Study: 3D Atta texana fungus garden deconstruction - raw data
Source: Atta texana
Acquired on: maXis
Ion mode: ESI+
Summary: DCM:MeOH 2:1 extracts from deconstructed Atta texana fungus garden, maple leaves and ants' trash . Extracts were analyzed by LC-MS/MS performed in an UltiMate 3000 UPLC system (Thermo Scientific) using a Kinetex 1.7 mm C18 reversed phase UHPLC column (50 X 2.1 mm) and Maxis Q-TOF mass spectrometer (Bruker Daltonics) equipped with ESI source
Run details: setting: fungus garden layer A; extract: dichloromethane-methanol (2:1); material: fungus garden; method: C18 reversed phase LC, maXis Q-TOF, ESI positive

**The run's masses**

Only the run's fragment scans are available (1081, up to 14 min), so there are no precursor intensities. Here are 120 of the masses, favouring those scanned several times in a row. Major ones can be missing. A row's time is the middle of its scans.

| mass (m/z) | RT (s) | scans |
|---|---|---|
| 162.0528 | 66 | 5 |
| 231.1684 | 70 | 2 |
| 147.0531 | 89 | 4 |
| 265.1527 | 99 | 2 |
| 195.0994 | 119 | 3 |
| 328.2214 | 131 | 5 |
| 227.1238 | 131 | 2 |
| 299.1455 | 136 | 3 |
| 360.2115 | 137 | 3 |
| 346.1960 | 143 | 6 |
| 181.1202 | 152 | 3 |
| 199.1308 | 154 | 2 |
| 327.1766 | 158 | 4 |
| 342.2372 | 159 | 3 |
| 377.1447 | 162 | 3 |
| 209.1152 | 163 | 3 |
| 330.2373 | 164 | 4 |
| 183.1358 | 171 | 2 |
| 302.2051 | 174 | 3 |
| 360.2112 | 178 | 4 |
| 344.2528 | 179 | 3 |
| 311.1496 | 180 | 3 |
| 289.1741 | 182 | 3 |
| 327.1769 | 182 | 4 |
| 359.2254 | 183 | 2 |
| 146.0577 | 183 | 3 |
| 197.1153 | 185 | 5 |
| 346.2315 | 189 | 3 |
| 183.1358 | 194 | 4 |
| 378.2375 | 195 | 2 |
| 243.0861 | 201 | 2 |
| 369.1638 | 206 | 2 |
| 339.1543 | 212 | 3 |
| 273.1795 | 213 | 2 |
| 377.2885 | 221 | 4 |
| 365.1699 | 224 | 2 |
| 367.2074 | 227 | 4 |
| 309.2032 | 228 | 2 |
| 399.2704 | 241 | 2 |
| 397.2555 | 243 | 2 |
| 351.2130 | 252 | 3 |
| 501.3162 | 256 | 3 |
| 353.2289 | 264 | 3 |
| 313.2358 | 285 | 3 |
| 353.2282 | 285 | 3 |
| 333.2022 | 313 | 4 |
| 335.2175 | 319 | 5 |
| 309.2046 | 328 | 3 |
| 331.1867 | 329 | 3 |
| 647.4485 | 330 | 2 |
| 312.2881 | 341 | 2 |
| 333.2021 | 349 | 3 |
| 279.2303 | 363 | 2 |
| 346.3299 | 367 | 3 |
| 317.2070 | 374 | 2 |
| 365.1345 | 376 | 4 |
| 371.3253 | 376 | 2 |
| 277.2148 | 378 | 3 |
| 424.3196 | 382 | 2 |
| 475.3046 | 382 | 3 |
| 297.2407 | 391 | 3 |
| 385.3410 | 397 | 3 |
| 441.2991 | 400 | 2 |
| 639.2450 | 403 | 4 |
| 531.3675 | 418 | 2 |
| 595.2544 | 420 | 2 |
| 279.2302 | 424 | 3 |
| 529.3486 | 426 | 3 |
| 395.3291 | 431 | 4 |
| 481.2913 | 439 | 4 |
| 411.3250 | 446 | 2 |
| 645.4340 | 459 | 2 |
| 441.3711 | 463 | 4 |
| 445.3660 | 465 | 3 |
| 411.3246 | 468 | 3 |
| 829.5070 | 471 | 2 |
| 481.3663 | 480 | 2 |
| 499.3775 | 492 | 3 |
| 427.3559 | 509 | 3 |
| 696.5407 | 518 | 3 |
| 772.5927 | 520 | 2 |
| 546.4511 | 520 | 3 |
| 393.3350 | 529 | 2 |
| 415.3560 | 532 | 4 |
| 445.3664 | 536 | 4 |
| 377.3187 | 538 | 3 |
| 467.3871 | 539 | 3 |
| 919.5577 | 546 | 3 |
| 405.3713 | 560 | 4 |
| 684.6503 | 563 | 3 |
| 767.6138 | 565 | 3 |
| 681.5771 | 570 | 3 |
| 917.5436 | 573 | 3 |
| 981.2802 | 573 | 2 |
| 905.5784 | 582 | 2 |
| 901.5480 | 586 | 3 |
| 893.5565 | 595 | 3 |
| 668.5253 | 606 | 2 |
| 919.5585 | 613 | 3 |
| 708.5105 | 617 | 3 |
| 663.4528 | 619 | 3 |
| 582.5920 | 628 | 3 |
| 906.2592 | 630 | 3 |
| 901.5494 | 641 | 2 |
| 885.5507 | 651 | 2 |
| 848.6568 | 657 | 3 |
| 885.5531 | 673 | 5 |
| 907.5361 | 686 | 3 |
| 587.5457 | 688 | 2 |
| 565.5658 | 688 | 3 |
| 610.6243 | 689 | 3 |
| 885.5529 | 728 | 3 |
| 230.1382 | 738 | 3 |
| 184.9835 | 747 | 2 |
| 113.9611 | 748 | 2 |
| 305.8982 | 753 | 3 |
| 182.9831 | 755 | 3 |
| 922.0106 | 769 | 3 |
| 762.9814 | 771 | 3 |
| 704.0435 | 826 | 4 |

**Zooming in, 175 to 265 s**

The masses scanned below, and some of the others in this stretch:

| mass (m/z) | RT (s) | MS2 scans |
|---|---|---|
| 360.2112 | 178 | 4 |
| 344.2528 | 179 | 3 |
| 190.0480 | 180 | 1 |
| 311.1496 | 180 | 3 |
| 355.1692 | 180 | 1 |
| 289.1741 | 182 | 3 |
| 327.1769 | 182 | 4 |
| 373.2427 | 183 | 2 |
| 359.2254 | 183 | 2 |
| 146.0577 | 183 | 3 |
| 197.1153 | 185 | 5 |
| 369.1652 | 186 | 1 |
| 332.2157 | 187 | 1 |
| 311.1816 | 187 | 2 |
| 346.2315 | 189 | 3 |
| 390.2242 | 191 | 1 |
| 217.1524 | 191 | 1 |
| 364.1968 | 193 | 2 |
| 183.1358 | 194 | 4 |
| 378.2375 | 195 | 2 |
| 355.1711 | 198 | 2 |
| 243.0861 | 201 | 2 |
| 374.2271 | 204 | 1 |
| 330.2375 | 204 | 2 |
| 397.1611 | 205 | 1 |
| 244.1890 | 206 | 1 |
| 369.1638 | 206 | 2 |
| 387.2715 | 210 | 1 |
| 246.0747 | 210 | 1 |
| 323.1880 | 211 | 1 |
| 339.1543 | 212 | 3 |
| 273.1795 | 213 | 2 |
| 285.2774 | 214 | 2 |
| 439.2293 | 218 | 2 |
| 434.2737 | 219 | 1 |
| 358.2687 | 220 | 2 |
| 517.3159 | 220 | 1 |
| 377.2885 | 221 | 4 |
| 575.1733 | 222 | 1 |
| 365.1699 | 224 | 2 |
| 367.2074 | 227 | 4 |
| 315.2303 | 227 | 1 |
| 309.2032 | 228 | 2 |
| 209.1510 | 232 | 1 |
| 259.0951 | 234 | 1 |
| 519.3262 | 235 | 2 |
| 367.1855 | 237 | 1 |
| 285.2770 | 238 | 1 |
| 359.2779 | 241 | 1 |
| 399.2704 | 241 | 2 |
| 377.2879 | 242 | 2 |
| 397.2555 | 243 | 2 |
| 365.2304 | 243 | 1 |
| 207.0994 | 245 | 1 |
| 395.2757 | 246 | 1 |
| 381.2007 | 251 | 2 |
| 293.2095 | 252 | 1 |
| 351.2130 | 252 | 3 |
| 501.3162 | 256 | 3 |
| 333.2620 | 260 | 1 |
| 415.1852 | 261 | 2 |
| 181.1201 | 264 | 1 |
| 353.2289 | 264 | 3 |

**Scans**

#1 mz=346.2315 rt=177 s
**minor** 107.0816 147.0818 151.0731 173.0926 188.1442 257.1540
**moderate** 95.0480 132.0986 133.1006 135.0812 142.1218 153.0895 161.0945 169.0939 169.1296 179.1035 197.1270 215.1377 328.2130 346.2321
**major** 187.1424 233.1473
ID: Tentative composition C16H32N3O5+. This scan alone may not settle the call.

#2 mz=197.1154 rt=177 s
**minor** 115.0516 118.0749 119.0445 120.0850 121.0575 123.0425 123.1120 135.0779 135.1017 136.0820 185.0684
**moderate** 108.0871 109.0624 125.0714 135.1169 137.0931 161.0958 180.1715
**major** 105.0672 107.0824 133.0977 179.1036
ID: Tentative composition C9H18NaO3+. This scan alone may not settle the call.
Peak assignments: 109.0624 C5H10NaO+ (loss of C4H8O2) | 123.0425 C5H8NaO2+ (loss of C4H10O) | 135.0779 C7H12NaO+ (loss of C2H6O2) | 137.0931 C7H14NaO+ (loss of C2H4O2) | 179.1036 C9H16NaO2+ (loss of H2O)

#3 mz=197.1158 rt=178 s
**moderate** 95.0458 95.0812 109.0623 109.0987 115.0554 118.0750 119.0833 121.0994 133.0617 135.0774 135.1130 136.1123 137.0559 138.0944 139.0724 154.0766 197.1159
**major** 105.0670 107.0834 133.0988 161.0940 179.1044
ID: Tentative composition C11H17O3+. The call may need more than this one scan. Much of the strong signal is not assigned to this ion.

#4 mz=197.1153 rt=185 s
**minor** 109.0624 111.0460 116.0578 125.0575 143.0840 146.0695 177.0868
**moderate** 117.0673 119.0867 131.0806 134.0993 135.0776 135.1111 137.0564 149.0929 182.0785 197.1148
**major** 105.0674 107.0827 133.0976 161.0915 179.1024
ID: Tentative composition C9H18NaO3+. This scan alone may not settle the call.

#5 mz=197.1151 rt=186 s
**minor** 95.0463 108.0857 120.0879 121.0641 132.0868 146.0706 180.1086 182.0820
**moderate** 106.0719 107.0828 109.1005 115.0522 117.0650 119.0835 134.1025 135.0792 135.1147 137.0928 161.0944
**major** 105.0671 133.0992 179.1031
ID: Tentative composition C9H18NaO3+.
Peak assignments: 95.0463 C4H8NaO+ | 109.1005 C8H13+ | 137.0928 C7H14NaO+ (loss of C2H4O2)

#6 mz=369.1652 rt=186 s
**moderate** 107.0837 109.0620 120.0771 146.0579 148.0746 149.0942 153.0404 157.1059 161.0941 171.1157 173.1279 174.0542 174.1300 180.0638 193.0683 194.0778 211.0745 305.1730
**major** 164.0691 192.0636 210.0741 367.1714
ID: C17H25N2O7+; most likely C17H24N2O7 as [M+H]+. No structure assigned.

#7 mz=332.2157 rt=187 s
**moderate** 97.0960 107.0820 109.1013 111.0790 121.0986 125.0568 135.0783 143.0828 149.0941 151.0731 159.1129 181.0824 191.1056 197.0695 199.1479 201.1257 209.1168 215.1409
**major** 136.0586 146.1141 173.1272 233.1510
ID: Small ions: 109.1013 C8H13+. Formula: undetermined. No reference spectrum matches.

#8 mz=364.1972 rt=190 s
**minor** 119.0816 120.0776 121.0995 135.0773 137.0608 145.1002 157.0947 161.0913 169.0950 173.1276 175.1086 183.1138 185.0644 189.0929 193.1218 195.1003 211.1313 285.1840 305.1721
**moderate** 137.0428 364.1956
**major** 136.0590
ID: Formula: undetermined. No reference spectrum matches.

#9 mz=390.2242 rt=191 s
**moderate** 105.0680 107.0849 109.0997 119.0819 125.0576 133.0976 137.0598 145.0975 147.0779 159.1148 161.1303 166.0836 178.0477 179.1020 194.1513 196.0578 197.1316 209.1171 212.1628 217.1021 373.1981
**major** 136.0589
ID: Neutral losses: NH3 to 373.1981. Small ions: 107.0849 C8H11+. Formula: undetermined. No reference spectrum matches.

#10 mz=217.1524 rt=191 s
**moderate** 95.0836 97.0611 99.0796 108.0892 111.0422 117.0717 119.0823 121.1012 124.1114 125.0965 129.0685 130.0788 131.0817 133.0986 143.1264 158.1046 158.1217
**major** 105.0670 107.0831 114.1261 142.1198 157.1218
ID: Neutral losses: C2H5NO2 to 142.1198. Small ions: 124.1114 C8H14N+. Formula: undetermined. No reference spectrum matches.

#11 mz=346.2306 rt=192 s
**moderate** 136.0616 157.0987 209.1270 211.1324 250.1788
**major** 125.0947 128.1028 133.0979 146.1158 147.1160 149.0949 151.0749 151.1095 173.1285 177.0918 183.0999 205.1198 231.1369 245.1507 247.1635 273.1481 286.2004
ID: Small ions: 147.1160 C11H15+, 136.0616 C5H6N5+. Often a marker: 136.0616 (protonated adenine); isomers are possible. Formula: undetermined. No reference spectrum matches.

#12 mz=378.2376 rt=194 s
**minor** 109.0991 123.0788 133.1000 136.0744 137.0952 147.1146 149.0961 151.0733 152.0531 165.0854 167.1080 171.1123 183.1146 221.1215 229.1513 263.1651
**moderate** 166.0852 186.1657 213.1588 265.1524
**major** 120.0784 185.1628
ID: The ion is C20H32N3O4+. This scan alone may not settle the call.

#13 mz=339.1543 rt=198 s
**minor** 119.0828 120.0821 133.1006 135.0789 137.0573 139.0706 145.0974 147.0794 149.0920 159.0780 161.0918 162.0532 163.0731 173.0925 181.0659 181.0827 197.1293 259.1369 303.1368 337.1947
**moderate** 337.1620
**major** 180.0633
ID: Tentative composition C16H23N2O6+.
Peak assignments: 139.0706 C3H11N2O4+ | 149.0920 C5H13N2O3+ | 161.0918 C6H13N2O3+ | 173.0925 C7H13N2O3+

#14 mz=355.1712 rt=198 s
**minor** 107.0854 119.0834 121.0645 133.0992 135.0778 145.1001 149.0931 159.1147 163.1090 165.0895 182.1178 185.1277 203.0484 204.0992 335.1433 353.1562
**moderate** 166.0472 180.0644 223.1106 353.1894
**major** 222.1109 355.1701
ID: Small ions: 107.0854 C8H11+. Formula: undetermined. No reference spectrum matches.

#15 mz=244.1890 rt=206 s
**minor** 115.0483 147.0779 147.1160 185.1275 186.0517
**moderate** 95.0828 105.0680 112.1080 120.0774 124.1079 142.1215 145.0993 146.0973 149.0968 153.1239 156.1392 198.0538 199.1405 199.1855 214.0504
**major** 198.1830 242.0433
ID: Tentative composition C13H26NO3+. This scan alone may not settle the call.

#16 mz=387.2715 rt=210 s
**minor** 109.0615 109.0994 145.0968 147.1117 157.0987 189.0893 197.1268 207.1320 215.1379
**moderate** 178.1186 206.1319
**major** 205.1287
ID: Tentative composition C20H36N4NaO2+. This ion alone may not settle the call. Much of the strong signal is not assigned to this ion.

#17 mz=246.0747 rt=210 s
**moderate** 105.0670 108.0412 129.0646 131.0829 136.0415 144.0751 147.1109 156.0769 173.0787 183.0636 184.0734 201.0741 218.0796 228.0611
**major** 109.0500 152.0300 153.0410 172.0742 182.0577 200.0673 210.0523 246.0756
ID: Neutral losses: CO to 218.0796, CH2O2 + H2O to 182.0577, C2H2O3 to 172.0742. Formula: undetermined. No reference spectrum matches.

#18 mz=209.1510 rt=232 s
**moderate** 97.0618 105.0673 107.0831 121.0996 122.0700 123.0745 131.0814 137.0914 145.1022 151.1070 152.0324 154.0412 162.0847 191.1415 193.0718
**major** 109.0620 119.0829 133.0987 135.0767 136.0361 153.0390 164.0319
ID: Tentative composition C11H22NaO2+.

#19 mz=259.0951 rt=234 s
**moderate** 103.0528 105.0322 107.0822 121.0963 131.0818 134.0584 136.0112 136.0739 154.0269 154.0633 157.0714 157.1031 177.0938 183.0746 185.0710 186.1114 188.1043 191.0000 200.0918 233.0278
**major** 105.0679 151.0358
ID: Tentative composition C15H15O4+. This scan alone may not settle the call. Much of the strong signal is not assigned to this ion.

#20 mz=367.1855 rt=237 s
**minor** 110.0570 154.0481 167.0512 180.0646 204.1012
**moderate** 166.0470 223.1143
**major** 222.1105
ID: Tentative composition C18H27N2O6+. This scan alone may not settle the call.
Peak assignments: 180.0646 C9H10NO3+ | 204.1012 C12H14NO2+

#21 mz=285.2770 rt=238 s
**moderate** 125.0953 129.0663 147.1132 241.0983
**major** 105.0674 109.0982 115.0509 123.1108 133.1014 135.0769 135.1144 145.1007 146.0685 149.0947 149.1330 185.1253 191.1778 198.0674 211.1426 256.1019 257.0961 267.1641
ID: Formula: undetermined. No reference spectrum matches.

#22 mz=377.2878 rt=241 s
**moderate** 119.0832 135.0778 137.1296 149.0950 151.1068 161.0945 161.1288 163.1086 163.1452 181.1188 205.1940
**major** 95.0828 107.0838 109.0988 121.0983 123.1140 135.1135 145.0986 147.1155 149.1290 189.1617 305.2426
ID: Tentative composition C20H41O6+. This ion alone may not settle the call. Much of the strong signal is not assigned to this ion.

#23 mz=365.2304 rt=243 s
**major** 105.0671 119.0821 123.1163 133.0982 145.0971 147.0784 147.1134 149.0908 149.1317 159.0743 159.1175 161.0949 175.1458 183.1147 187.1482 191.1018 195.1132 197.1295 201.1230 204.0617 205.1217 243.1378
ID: Tentative composition C21H33O5+. Much of the strong signal is not assigned to this ion.

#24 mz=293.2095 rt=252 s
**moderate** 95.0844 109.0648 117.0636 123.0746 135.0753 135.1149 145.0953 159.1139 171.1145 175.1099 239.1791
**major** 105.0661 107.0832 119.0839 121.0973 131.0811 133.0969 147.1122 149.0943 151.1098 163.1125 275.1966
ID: Tentative composition C18H29O3+. Much of the strong signal is not assigned to this ion.

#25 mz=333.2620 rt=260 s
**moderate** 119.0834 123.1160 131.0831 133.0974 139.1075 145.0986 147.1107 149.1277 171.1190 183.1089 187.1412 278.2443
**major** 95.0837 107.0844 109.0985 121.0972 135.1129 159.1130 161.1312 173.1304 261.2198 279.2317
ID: The ion is C18H37O5+. This scan alone may not settle the call. Much of the strong signal is not assigned to this ion.

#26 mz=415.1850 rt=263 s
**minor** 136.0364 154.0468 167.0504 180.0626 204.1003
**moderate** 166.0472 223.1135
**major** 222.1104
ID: C22H27N2O6+; most likely C22H26N2O6 as [M+H]+. No structure assigned. Likely class: Carboxylic acids and derivatives.

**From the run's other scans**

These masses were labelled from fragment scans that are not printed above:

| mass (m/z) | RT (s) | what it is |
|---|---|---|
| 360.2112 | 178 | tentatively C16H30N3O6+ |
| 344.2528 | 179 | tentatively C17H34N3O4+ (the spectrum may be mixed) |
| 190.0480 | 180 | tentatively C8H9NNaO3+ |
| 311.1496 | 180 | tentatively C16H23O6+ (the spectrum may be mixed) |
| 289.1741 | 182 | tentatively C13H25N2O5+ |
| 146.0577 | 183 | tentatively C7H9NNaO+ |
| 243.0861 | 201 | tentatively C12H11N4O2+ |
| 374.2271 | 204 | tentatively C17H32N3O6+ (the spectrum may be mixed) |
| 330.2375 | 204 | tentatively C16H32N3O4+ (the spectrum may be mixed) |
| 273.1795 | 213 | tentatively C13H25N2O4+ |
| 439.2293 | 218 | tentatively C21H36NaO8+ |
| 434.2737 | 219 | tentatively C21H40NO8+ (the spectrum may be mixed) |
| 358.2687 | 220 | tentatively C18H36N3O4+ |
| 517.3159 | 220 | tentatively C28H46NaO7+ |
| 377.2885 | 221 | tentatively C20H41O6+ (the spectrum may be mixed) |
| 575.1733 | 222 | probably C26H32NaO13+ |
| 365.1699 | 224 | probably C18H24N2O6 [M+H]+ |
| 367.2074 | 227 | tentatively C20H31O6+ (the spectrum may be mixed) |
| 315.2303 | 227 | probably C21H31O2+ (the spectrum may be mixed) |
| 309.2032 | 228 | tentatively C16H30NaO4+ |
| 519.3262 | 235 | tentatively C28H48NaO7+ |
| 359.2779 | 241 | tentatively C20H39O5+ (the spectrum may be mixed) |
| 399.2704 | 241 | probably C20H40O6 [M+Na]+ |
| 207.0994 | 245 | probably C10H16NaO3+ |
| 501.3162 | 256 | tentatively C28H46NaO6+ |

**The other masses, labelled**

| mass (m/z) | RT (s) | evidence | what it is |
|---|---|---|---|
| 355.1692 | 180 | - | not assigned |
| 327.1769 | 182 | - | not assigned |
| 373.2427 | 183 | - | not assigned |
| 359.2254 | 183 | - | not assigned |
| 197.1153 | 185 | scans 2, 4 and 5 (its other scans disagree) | tentatively C9H18NaO3+ |
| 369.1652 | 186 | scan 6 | probably C17H24N2O7 [M+H]+ |
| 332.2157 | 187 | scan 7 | not assigned |
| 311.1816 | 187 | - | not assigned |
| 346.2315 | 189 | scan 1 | tentatively C16H32N3O5+ |
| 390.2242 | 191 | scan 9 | not assigned |
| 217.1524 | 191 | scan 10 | not assigned |
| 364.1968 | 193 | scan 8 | not assigned |
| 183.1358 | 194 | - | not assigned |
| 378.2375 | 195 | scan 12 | probably C20H32N3O4+ |
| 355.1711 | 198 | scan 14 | not assigned |
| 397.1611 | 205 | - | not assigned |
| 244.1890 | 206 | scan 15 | tentatively C13H26NO3+ |
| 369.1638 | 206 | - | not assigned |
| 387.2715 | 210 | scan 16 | tentatively C20H36N4NaO2+ (the spectrum may be mixed) |
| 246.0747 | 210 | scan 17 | not assigned |
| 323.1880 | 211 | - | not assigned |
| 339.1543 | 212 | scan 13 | tentatively C16H23N2O6+ |
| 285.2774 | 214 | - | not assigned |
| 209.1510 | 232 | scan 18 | tentatively C11H22NaO2+ |
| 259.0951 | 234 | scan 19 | tentatively C15H15O4+ (the spectrum may be mixed) |
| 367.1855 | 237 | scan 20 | tentatively C18H27N2O6+ |
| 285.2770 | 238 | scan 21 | not assigned |
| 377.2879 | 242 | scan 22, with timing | probably [M+H]+ of the molecule that gives 399.2704 (C20H40O6) |
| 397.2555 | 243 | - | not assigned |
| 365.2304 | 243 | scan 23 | tentatively C21H33O5+ (the spectrum may be mixed) |
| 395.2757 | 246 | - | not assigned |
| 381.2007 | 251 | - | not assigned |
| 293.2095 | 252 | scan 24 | tentatively C18H29O3+ (the spectrum may be mixed) |
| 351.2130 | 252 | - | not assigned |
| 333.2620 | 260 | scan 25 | probably C18H37O5+ (the spectrum may be mixed) |
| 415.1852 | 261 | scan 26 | probably C22H26N2O6 [M+H]+ |
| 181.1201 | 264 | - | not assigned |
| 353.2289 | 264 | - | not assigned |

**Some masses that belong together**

- At 241 s, 2 masses probably come from one molecule, C20H40O6: 399.2704 [M+Na]+ and 377.2879 [M+H]+.